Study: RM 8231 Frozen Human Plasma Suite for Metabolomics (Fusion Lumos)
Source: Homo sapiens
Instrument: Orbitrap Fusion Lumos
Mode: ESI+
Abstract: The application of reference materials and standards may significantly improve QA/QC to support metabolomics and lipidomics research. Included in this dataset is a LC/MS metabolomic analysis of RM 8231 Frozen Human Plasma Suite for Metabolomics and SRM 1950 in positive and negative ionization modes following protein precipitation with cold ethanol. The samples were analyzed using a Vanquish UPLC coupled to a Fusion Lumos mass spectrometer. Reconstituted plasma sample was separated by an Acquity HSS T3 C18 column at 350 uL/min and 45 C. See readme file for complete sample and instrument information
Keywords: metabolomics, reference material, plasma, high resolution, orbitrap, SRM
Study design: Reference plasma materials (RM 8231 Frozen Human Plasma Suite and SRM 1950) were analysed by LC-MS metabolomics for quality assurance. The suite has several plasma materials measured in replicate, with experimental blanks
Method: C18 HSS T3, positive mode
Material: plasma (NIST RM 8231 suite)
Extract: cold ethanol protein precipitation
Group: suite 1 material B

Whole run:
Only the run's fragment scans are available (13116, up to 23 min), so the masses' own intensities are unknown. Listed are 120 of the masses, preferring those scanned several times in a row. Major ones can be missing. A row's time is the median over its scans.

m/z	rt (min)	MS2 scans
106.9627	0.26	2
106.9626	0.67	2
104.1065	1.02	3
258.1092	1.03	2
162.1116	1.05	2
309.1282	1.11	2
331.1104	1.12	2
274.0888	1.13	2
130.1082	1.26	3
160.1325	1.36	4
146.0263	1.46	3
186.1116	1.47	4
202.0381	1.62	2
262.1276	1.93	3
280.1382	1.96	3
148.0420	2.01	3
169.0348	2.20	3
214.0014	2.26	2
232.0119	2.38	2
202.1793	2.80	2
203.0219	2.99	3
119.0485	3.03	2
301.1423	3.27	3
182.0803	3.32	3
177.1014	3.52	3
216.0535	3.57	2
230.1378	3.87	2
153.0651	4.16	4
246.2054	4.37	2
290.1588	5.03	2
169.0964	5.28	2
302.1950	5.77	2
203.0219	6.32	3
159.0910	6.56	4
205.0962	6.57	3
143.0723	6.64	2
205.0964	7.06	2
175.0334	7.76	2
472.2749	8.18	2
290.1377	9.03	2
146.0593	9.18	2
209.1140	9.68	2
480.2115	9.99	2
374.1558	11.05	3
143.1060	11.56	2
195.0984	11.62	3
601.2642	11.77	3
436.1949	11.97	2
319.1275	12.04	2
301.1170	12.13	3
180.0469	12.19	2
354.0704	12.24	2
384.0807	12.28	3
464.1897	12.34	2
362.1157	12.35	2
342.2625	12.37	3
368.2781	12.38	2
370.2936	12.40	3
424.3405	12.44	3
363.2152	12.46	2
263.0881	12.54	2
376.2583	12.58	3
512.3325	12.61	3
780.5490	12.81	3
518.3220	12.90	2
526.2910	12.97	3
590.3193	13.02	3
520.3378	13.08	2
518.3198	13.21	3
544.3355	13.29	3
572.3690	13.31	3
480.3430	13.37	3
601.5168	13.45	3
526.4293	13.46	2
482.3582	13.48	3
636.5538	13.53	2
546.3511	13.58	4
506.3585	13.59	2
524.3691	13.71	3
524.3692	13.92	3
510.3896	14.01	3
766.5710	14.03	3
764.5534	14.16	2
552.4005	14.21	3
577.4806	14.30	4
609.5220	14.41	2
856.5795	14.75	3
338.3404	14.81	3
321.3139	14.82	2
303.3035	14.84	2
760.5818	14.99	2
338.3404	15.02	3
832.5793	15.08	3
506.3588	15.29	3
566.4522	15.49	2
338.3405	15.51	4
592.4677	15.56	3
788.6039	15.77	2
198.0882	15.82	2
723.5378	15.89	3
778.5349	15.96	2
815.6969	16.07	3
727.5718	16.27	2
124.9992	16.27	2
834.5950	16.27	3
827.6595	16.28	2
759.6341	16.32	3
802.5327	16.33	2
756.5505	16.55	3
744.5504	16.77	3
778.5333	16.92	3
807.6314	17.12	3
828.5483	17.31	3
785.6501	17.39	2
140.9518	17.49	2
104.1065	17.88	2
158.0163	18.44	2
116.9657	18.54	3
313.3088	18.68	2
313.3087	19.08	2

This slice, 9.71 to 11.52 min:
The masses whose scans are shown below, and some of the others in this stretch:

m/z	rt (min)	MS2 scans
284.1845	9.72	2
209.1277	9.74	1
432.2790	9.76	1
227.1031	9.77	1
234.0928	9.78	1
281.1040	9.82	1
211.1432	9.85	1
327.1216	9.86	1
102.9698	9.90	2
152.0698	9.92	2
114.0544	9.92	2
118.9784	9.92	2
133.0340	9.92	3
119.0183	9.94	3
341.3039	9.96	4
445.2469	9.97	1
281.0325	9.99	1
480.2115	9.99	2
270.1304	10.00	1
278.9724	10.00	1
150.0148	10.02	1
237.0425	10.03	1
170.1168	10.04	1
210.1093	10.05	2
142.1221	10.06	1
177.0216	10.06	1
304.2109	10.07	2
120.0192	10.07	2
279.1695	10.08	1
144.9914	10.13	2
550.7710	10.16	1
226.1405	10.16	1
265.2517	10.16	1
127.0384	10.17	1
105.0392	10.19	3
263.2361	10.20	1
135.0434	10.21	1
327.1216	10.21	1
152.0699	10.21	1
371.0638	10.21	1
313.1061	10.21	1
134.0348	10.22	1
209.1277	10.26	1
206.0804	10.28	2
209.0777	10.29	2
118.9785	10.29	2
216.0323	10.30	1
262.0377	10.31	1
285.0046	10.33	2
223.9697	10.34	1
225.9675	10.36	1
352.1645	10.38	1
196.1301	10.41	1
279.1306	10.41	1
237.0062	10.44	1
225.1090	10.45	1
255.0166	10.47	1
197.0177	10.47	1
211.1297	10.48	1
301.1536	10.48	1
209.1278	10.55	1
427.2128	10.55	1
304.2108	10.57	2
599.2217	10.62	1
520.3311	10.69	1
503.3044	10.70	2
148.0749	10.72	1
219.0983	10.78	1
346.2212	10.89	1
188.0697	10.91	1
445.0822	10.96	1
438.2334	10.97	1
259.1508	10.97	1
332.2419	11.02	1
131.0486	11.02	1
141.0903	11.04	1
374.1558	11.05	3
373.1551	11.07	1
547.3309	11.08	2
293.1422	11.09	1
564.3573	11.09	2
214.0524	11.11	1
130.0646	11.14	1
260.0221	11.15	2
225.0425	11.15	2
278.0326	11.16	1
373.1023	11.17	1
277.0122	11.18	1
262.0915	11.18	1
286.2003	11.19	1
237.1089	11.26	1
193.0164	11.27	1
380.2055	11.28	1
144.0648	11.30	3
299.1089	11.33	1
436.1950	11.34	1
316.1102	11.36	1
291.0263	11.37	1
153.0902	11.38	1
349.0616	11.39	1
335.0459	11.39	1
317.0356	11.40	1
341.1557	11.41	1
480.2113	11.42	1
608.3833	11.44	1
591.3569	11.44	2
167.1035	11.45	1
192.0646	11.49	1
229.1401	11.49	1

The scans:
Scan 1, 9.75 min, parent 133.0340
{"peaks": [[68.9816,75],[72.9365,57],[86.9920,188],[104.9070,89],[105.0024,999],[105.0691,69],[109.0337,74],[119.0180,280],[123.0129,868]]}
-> Probably not a sample metabolite as such: magnesium adduct ion, MgC3H9O4+.

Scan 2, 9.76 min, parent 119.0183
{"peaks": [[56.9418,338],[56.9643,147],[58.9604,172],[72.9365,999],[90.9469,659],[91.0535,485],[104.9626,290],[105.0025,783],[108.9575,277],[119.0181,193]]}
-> Probably not a sample metabolite as such: magnesium adduct ion, MgC2H7O4+.

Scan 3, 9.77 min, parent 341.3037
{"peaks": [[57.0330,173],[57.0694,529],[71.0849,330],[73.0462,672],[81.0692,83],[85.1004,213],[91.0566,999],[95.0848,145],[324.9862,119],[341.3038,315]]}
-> The ion is C21H41O3+. Some main peaks are unassigned, so the spectrum may be mixed.

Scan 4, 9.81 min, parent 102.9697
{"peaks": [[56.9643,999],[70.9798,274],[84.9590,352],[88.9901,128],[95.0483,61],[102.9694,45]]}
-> Probably not a sample metabolite as such: calcium adduct ion, CaCH3O3+.

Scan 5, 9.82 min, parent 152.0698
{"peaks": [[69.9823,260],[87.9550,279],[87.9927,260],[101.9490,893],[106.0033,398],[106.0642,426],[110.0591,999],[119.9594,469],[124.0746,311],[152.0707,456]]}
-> Neutral losses: CO to 124.0746, C2H2O to 110.0591, CH2O2 to 106.0642. Small ions: 124.0746 C7H10NO+, 110.0591 C6H8NO+, 106.0642 C7H8N+.

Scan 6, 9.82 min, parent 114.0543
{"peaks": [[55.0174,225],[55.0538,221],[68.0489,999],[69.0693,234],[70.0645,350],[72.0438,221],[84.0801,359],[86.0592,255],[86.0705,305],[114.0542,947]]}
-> Likely formula C5H7NO2 ([M+H]+, ion C5H8NO2+).
Fragment ions:
- 55.0174 = C3H3O+ loss of C2H5NO
- 55.0538 = C4H7+ loss of CHNO2
- 68.0489 = C4H6N+ loss of CH2O2
- 70.0645 = C4H8N+ loss of CO2
- 72.0438 = C3H6NO+ loss of C2H2O
- 86.0592 = C4H8NO+ loss of CO
- 114.0542 = C5H8NO2+ (precursor)

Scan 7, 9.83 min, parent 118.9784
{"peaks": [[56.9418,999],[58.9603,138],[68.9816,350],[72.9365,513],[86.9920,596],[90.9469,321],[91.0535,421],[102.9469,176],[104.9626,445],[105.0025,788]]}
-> Probably not a sample metabolite as such: iron adduct ion, FeC2H7O2+.

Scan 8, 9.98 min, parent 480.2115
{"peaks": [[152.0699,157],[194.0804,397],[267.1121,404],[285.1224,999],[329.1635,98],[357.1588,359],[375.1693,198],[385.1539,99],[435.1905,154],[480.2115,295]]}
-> Likely formula C26H29N3O6 ([M+H]+, ion C26H30N3O6+).

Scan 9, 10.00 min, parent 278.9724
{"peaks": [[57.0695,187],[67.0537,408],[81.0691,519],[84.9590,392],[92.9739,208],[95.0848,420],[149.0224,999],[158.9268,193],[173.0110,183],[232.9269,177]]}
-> Probably not a sample metabolite as such: calcium adduct ion, CaC11H8O4Cl+.

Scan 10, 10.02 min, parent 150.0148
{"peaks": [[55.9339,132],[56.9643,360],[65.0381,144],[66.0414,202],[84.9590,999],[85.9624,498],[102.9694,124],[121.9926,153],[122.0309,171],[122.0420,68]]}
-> Unassigned.

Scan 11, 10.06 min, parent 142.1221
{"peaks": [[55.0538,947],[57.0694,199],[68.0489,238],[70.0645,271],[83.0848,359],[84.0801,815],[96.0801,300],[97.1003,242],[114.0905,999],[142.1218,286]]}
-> Likely formula C8H15NO ([M+H]+, ion C8H16NO+).
Fragment ions:
- 55.0538 = C4H7+ loss of C4H9NO
- 57.0694 = C4H9+ loss of C4H7NO
- 68.0489 = C4H6N+ loss of C4H10O
- 70.0645 = C4H8N+ loss of C4H8O
- 83.0848 = C6H11+ loss of C2H5NO
- 84.0801 = C5H10N+ loss of C3H6O
- 96.0801 = C6H10N+ loss of C2H6O
- 97.1003 = C7H13+ loss of CH3NO
- 114.0905 = C6H12NO+ loss of C2H4
- 142.1218 = C8H16NO+ (precursor)
Structure candidates for C8H17NO2 [M+H-H2O]+, most likely first:
- Pregabalin, CC(C)CC(CN)CC(=O)O 0.11
- none of these 0.89

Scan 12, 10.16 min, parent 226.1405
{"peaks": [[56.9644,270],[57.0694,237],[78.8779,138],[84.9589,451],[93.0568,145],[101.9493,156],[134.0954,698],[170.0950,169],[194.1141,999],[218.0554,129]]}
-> Tentative composition C10H21NNaO3+. This ion alone may not settle the call.
Fragment ions:
- 57.0694 = C4H9+
- 93.0568 = C6H7N+•
- 134.0954 = C9H12N+
- 194.1141 = C9H17NNaO2+ loss of CH4O

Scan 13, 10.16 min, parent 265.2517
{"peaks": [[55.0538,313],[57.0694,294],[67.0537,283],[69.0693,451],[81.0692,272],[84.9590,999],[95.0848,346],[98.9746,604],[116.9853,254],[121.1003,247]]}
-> The ion is C18H33O+.
Fragment ions:
- 55.0538 = C4H7+
- 57.0694 = C4H9+
- 67.0537 = C5H7+
- 69.0693 = C5H9+
- 81.0692 = C6H9+
- 95.0848 = C7H11+
- 121.1003 = C9H13+

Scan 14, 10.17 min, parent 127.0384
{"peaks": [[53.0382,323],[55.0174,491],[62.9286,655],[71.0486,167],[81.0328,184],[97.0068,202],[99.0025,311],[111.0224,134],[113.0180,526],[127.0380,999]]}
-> Tentative composition C6H7O3+.

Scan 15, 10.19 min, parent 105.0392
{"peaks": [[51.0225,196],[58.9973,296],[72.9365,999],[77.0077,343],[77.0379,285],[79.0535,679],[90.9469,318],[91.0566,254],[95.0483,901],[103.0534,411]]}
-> Neutral losses: C2H4 to 77.0077, C2H6O to 58.9973.

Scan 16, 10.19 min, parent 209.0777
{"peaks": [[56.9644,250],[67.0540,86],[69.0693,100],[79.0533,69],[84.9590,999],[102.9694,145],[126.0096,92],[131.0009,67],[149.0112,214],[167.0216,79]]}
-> Tentative composition C9H14NaO4+. This ion alone may not settle the call. Some main peaks are unassigned, so the spectrum may be mixed.

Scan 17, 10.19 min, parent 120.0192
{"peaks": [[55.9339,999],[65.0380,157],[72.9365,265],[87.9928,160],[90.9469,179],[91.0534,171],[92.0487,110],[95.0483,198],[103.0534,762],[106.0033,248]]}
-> Neutral losses: CH4O to 87.9928. Small ions: 65.0380 C5H5+.

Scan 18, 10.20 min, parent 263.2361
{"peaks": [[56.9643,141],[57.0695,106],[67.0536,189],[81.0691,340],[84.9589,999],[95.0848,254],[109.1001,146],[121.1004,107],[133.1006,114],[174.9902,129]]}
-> The ion is C18H31O+. Some main peaks are unassigned, so the spectrum may be mixed.

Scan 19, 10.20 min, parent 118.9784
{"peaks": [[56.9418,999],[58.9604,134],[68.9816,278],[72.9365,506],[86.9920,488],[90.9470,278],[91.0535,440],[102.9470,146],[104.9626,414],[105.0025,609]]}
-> Probably not a sample metabolite as such: iron adduct ion, FeC2H7O2+.

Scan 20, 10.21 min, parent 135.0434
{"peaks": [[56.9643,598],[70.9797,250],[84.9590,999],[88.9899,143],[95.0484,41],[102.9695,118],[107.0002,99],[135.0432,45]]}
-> Probably not a sample metabolite as such: calcium adduct ion, CaC2H11N2O2+.

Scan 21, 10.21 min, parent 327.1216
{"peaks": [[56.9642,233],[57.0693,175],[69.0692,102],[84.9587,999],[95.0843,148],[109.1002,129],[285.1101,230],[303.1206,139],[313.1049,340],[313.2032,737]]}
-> Tentative composition C19H19O5+. This spectrum alone may not be enough to confirm it. Some main peaks are unassigned, so the spectrum may be mixed.

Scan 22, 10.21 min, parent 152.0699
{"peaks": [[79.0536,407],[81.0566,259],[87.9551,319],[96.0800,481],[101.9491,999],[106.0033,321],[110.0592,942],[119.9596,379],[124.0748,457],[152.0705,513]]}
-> Neutral losses: CO to 124.0748, C2H2O to 110.0592. Small ions: 124.0748 C7H10NO+, 110.0592 C6H8NO+, 96.0800 C6H10N+, 79.0536 C6H7+.

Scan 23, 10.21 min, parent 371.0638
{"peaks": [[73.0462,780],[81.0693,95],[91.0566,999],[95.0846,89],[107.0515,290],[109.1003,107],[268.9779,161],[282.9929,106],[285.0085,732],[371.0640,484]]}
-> Likely siloxane background ion.

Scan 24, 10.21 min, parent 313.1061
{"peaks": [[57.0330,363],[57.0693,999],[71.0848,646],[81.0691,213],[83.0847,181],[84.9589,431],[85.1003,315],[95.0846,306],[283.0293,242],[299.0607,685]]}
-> Tentative composition C18H17O5+. This spectrum alone may not be enough to confirm it.
Fragment ions:
- 57.0330 = C3H5O+
- 57.0693 = C4H9+
- 81.0691 = C6H9+
- 83.0847 = C6H11+
- 95.0846 = C7H11+
Structure candidates for C18H16O5 [M+H]+, most likely first:
- Puerol B, COc1ccc(C2=CC(=O)OC2Cc2ccc(O)cc2)c(O)c1 0.13
- COc1cc(O)ccc1C1=CC(=O)OC1Cc1ccc(O)cc1 0.05
- COC1=C(c2ccc(O)cc2)C(Cc2ccc(O)cc2)OC1=O 0.03
- none of these 0.79

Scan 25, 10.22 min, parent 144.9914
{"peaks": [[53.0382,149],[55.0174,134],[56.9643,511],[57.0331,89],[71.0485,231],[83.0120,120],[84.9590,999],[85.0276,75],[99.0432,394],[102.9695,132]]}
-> Small ions: 83.0120 C4H3O2+.

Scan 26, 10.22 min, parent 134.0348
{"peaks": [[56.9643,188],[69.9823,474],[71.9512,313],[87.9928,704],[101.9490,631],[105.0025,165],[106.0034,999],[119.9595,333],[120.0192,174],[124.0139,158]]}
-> Neutral losses: C2H4 to 106.0034, C2H6O to 87.9928.

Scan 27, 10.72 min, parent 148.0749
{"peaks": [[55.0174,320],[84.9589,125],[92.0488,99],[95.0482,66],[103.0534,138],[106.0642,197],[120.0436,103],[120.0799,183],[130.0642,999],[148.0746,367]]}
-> The ion is C9H10NO+.
Fragment ions:
- 55.0174 = C3H3O+ loss of C6H7N
- 92.0488 = C6H6N+ loss of C3H4O
- 95.0482 = C6H7O+ loss of C3H3N
- 103.0534 = C8H7+ loss of CH3NO
- 106.0642 = C7H8N+ loss of C2H2O
- 120.0436 = C7H6NO+ loss of C2H4
- 120.0799 = C8H10N+ loss of CO
- 130.0642 = C9H8N+ loss of H2O
- 148.0746 = C9H10NO+ (precursor)

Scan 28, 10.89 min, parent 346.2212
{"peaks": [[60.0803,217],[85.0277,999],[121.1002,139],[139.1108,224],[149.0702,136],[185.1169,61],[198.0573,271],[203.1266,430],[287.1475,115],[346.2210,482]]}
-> [M+H]+ of CAR 10:1;O2, C17H31NO6 (rule-based lipid annotation).
Fragment ions:
- 60.0803 = C3H10N+
- 85.0277 = C4H5O2+
- 121.1002 = C9H13+
- 139.1108 = C9H15O+
- 203.1266 = C10H19O4+
- 287.1475 = C14H23O6+ loss of C3H9N
- 346.2210 = C17H32NO6+ (precursor)

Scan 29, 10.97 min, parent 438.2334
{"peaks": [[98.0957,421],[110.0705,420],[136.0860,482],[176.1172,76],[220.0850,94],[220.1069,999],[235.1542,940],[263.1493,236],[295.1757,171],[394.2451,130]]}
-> Neutral losses: C8H13NO5 to 235.1542. Small ions: 136.0860 C7H10N3+, 110.0705 C5H8N3+, 98.0957 C6H12N+. Commonly read as 110.0705 (histidine immonium), though other structures fit. Tentative formulas, best first: C20H32N5O6+, score 0.11.

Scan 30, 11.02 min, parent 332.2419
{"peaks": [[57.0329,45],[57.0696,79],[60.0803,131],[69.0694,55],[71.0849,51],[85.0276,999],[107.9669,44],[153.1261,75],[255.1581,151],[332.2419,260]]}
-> Lipid: CAR 10:0;O (C17H33NO5, [M+H]+).
Fragment ions:
- 57.0329 = C3H5O+
- 57.0696 = C4H9+
- 60.0803 = C3H10N+
- 69.0694 = C5H9+
- 71.0849 = C5H11+
- 85.0276 = C4H5O2+
- 153.1261 = C10H17O+
- 255.1581 = C14H23O4+
- 332.2419 = C17H34NO5+ (precursor)

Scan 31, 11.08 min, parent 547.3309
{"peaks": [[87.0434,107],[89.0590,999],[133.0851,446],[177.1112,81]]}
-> Likely dodecaethylene glycol, OCCOCCOCCOCCOCCOCCOCCOCCOCCOCCOCCOCCO (C24H50O13, [M+H]+). Class: Organooxygen compounds.
Fragment ions:
- 87.0434 = C4H7O2+
- 89.0590 = C4H9O2+ (piece *CCOCCO)
- 133.0851 = C6H13O3+ (piece *CCOCCOCCO)
- 177.1112 = C8H17O4+ (piece *CCOCCOCCOCCO)
Structure candidates for C24H50O13 [M+H]+, most likely first:
- dodecaethylene glycol, OCCOCCOCCOCCOCCOCCOCCOCCOCCOCCOCCOCCO 0.84
- none of these 0.16

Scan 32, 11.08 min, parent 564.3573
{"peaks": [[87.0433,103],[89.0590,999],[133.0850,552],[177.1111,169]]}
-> Elutes with scan 31, and together they fit one molecule, C24H50O13, as [M+H]+ there and [M+NH4]+ here. dodecaethylene glycol, C24H50O13, [M+NH4]+, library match (level 2). SMILES OCCOCCOCCOCCOCCOCCOCCOCCOCCOCCOCCOCCO.
Fragment ions:
- 87.0433 = C4H7O2+
- 89.0590 = C4H9O2+ (piece *CCOCCO)
- 133.0850 = C6H13O3+ (piece *CCOCCOCCO)
- 177.1111 = C8H17O4+ (piece *CCOCCOCCOCCO)

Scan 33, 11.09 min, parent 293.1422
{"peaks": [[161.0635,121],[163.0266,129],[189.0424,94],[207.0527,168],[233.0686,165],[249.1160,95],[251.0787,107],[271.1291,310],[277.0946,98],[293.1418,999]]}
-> Probably not a sample metabolite as such: calcium adduct ion, CaC15H25O3+.

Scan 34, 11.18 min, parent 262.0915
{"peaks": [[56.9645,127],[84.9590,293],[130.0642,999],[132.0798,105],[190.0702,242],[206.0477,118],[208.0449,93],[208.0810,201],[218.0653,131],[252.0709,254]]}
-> Tentative formulas, best first: C10H16NO7+, score 0.26; C11H20NO2S2+, score 0.21.

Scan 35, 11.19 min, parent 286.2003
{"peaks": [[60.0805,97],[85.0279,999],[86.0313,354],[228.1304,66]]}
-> Fragments are those of a acylcarnitine. Mass fits CAR 8:1, C15H27NO4, as [M+H]+.
Fragment ions:
- 60.0805 = C3H10N+
- 85.0279 = C4H5O2+

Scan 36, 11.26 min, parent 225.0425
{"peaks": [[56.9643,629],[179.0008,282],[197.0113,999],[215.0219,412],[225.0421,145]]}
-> Likely metal adduct ion.

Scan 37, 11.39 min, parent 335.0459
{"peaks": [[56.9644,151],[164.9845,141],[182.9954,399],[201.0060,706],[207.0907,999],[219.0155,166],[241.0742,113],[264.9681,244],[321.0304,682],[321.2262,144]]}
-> Unassigned.

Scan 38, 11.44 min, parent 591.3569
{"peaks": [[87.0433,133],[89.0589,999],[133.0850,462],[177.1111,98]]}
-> Neutral formula C26H54O14 ([M+H]+); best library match HO-PEG13-OH, SMILES OCCOCCOCCOCCOCCOCCOCCOCCOCCOCCOCCOCCOCCO.
Fragment ions:
- 87.0433 = C4H7O2+
- 89.0589 = C4H9O2+ (piece *CCOCCO)
- 133.0850 = C6H13O3+ (piece *CCOCCOCCO)
- 177.1111 = C8H17O4+ (piece *CCOCCOCCOCCO)

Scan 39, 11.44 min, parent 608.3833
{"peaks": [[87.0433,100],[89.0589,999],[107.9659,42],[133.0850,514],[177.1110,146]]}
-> Elutes with scan 38, and the two masses fit one molecule, C26H54O14, as [M+H]+ there and [M+NH4]+ here. C26H54O14, [M+NH4]+: HO-PEG13-OH or an isomer (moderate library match). OCCOCCOCCOCCOCCOCCOCCOCCOCCOCCOCCOCCOCCO.
Fragment ions:
- 87.0433 = C4H7O2+
- 89.0589 = C4H9O2+
- 133.0850 = C6H13O3+
- 177.1110 = C8H17O4+

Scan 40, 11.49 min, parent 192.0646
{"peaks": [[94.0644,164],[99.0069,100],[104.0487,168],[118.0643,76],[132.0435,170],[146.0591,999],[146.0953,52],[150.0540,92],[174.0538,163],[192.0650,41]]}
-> Likely formula C10H9NO3 ([M+H]+, ion C10H10NO3+).
Fragment ions:
- 94.0644 = C6H8N+ loss of C4H2O3
- 99.0069 = C4H3O3+ loss of C6H7N
- 104.0487 = C7H6N+ loss of C3H4O3
- 118.0643 = C8H8N+ loss of C2H2O3
- 132.0435 = C8H6NO+ loss of C2H4O2
- 146.0591 = C9H8NO+ loss of CH2O2
- 150.0540 = C8H8NO2+ loss of C2H2O
- 174.0538 = C10H8NO2+ loss of H2O
- 192.0650 = C10H10NO3+ (precursor)

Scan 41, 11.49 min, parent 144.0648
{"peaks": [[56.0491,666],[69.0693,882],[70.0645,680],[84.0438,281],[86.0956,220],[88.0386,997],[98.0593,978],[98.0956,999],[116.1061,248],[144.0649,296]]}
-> The ion is C6H10NO3+.
Fragment ions:
- 56.0491 = C3H6N+ loss of C3H4O3
- 69.0693 = C5H9+ loss of CHNO3
- 70.0645 = C4H8N+ loss of C2H2O3
- 84.0438 = C4H6NO+ loss of C2H4O2
- 88.0386 = C3H6NO2+ loss of C3H4O
- 98.0593 = C5H8NO+ loss of CH2O2
- 144.0649 = C6H10NO3+ (precursor)

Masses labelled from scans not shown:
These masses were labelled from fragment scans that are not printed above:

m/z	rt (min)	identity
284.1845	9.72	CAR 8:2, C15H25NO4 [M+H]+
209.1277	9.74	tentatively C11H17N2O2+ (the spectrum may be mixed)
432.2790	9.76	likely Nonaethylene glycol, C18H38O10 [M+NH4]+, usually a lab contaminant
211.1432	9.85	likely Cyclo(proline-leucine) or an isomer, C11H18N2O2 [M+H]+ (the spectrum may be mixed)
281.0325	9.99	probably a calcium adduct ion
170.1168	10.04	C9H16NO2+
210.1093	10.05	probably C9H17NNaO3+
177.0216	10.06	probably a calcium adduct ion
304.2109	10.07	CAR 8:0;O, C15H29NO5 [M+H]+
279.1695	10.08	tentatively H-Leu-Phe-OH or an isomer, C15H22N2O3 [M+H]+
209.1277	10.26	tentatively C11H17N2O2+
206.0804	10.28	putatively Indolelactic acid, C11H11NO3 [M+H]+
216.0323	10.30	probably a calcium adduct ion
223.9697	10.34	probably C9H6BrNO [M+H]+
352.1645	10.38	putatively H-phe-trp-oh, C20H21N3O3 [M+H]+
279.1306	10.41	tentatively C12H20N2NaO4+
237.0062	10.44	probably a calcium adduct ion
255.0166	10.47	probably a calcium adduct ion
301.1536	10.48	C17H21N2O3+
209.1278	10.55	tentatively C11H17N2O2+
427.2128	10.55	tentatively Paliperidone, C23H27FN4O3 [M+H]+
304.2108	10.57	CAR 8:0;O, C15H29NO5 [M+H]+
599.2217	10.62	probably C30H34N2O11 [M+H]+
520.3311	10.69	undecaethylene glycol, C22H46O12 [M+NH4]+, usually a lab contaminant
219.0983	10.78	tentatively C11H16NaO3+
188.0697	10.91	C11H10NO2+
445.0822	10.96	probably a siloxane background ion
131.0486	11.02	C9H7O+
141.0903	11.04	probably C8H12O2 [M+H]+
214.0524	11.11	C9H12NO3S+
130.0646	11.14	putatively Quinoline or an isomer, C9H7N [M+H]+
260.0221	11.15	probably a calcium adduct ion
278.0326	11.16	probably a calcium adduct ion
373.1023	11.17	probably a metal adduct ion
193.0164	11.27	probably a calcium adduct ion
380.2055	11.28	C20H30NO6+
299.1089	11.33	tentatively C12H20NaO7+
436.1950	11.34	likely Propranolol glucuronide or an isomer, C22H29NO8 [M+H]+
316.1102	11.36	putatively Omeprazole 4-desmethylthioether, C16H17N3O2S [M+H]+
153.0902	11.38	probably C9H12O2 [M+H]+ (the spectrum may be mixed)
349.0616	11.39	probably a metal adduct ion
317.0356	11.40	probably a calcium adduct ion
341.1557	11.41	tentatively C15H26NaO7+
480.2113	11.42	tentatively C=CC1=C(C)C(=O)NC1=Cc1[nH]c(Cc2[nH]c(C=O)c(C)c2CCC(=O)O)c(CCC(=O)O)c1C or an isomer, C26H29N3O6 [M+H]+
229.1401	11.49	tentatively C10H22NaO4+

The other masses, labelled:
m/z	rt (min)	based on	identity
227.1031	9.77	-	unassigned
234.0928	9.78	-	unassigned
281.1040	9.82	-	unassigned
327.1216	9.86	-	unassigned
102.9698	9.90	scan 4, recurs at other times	probably a calcium adduct ion (perhaps background, or a peak's tail)
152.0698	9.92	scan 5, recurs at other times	unassigned (perhaps background, or a peak's tail)
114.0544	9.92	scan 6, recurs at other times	probably C5H7NO2 [M+H]+ (perhaps background, or a peak's tail)
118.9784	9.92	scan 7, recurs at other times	probably an iron adduct ion (perhaps background, or a peak's tail)
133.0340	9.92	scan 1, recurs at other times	probably a magnesium adduct ion (perhaps background, or a peak's tail)
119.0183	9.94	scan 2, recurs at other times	probably a magnesium adduct ion (perhaps background, or a peak's tail)
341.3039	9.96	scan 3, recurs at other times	probably C21H41O3+ (the spectrum may be mixed) (perhaps background, or a peak's tail)
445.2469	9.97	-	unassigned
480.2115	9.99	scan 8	probably C26H29N3O6 [M+H]+
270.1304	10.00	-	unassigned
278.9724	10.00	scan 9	probably a calcium adduct ion
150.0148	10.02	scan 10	unassigned
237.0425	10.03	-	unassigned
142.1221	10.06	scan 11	probably C8H15NO [M+H]+
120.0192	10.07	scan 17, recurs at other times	unassigned (perhaps background, or a peak's tail)
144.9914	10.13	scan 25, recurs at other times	unassigned (perhaps background, or a peak's tail)
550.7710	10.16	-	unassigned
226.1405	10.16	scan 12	tentatively C10H21NNaO3+
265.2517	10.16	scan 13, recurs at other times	C18H33O+ (perhaps background, or a peak's tail)
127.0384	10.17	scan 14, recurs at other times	tentatively C6H7O3+ (perhaps background, or a peak's tail)
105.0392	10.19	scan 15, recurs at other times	unassigned (perhaps background, or a peak's tail)
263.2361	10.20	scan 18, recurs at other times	probably C18H31O+ (the spectrum may be mixed) (perhaps background, or a peak's tail)
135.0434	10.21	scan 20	probably a calcium adduct ion
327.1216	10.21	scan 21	tentatively C19H19O5+ (the spectrum may be mixed)
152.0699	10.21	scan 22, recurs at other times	unassigned (perhaps background, or a peak's tail)
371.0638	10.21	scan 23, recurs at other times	probably a siloxane background ion (perhaps background, or a peak's tail)
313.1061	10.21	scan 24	tentatively C18H17O5+
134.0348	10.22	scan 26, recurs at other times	unassigned (perhaps background, or a peak's tail)
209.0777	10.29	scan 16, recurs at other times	tentatively C9H14NaO4+ (the spectrum may be mixed) (perhaps background, or a peak's tail)
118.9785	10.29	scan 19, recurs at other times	probably an iron adduct ion (perhaps background, or a peak's tail)
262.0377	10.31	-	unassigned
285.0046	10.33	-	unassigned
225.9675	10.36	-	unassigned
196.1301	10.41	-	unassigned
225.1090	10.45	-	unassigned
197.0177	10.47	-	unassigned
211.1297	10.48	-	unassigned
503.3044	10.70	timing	probably [M+H]+ of the molecule that gives 520.3311 (undecaethylene glycol), usually a lab contaminant
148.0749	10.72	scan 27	C9H10NO+
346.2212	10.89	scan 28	CAR 10:1;O2, C17H31NO6 [M+H]+
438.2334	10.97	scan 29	unassigned
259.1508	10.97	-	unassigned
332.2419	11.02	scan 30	CAR 10:0;O, C17H33NO5 [M+H]+
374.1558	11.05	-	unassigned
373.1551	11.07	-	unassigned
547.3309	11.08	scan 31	likely dodecaethylene glycol, C24H50O13 [M+H]+, usually a lab contaminant
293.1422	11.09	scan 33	probably a calcium adduct ion
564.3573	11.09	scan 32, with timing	probably [M+NH4]+ of the molecule that gives 547.3309 (likely dodecaethylene glycol), usually a lab contaminant
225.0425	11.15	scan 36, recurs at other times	probably a metal adduct ion (perhaps background, or a peak's tail)
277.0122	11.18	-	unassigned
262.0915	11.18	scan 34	unassigned
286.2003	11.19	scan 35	CAR 8:1, C15H27NO4 [M+H]+
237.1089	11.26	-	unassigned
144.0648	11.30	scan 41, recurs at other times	C6H10NO3+ (perhaps background, or a peak's tail)
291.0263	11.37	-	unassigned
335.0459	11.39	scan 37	unassigned
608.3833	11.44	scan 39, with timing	probably [M+NH4]+ of the molecule that gives 591.3569 (putatively HO-PEG13-OH), usually a lab contaminant
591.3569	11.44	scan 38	putatively HO-PEG13-OH, C26H54O14 [M+H]+, usually a lab contaminant
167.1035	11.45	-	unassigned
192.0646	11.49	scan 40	probably C10H9NO3 [M+H]+

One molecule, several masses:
- At 10.69 min, 2 masses probably come from one molecule, undecaethylene glycol (C22H46O12), usually a lab contaminant: 520.3311 [M+NH4]+ and 503.3044 [M+H]+.
- At 11.08 min, 2 masses probably come from one molecule, likely dodecaethylene glycol (C24H50O13), usually a lab contaminant: 547.3309 [M+H]+ and 564.3573 [M+NH4]+.
- At 11.44 min, 2 masses probably come from one molecule, putatively HO-PEG13-OH (C26H54O14), usually a lab contaminant: 591.3569 [M+H]+ and 608.3833 [M+NH4]+.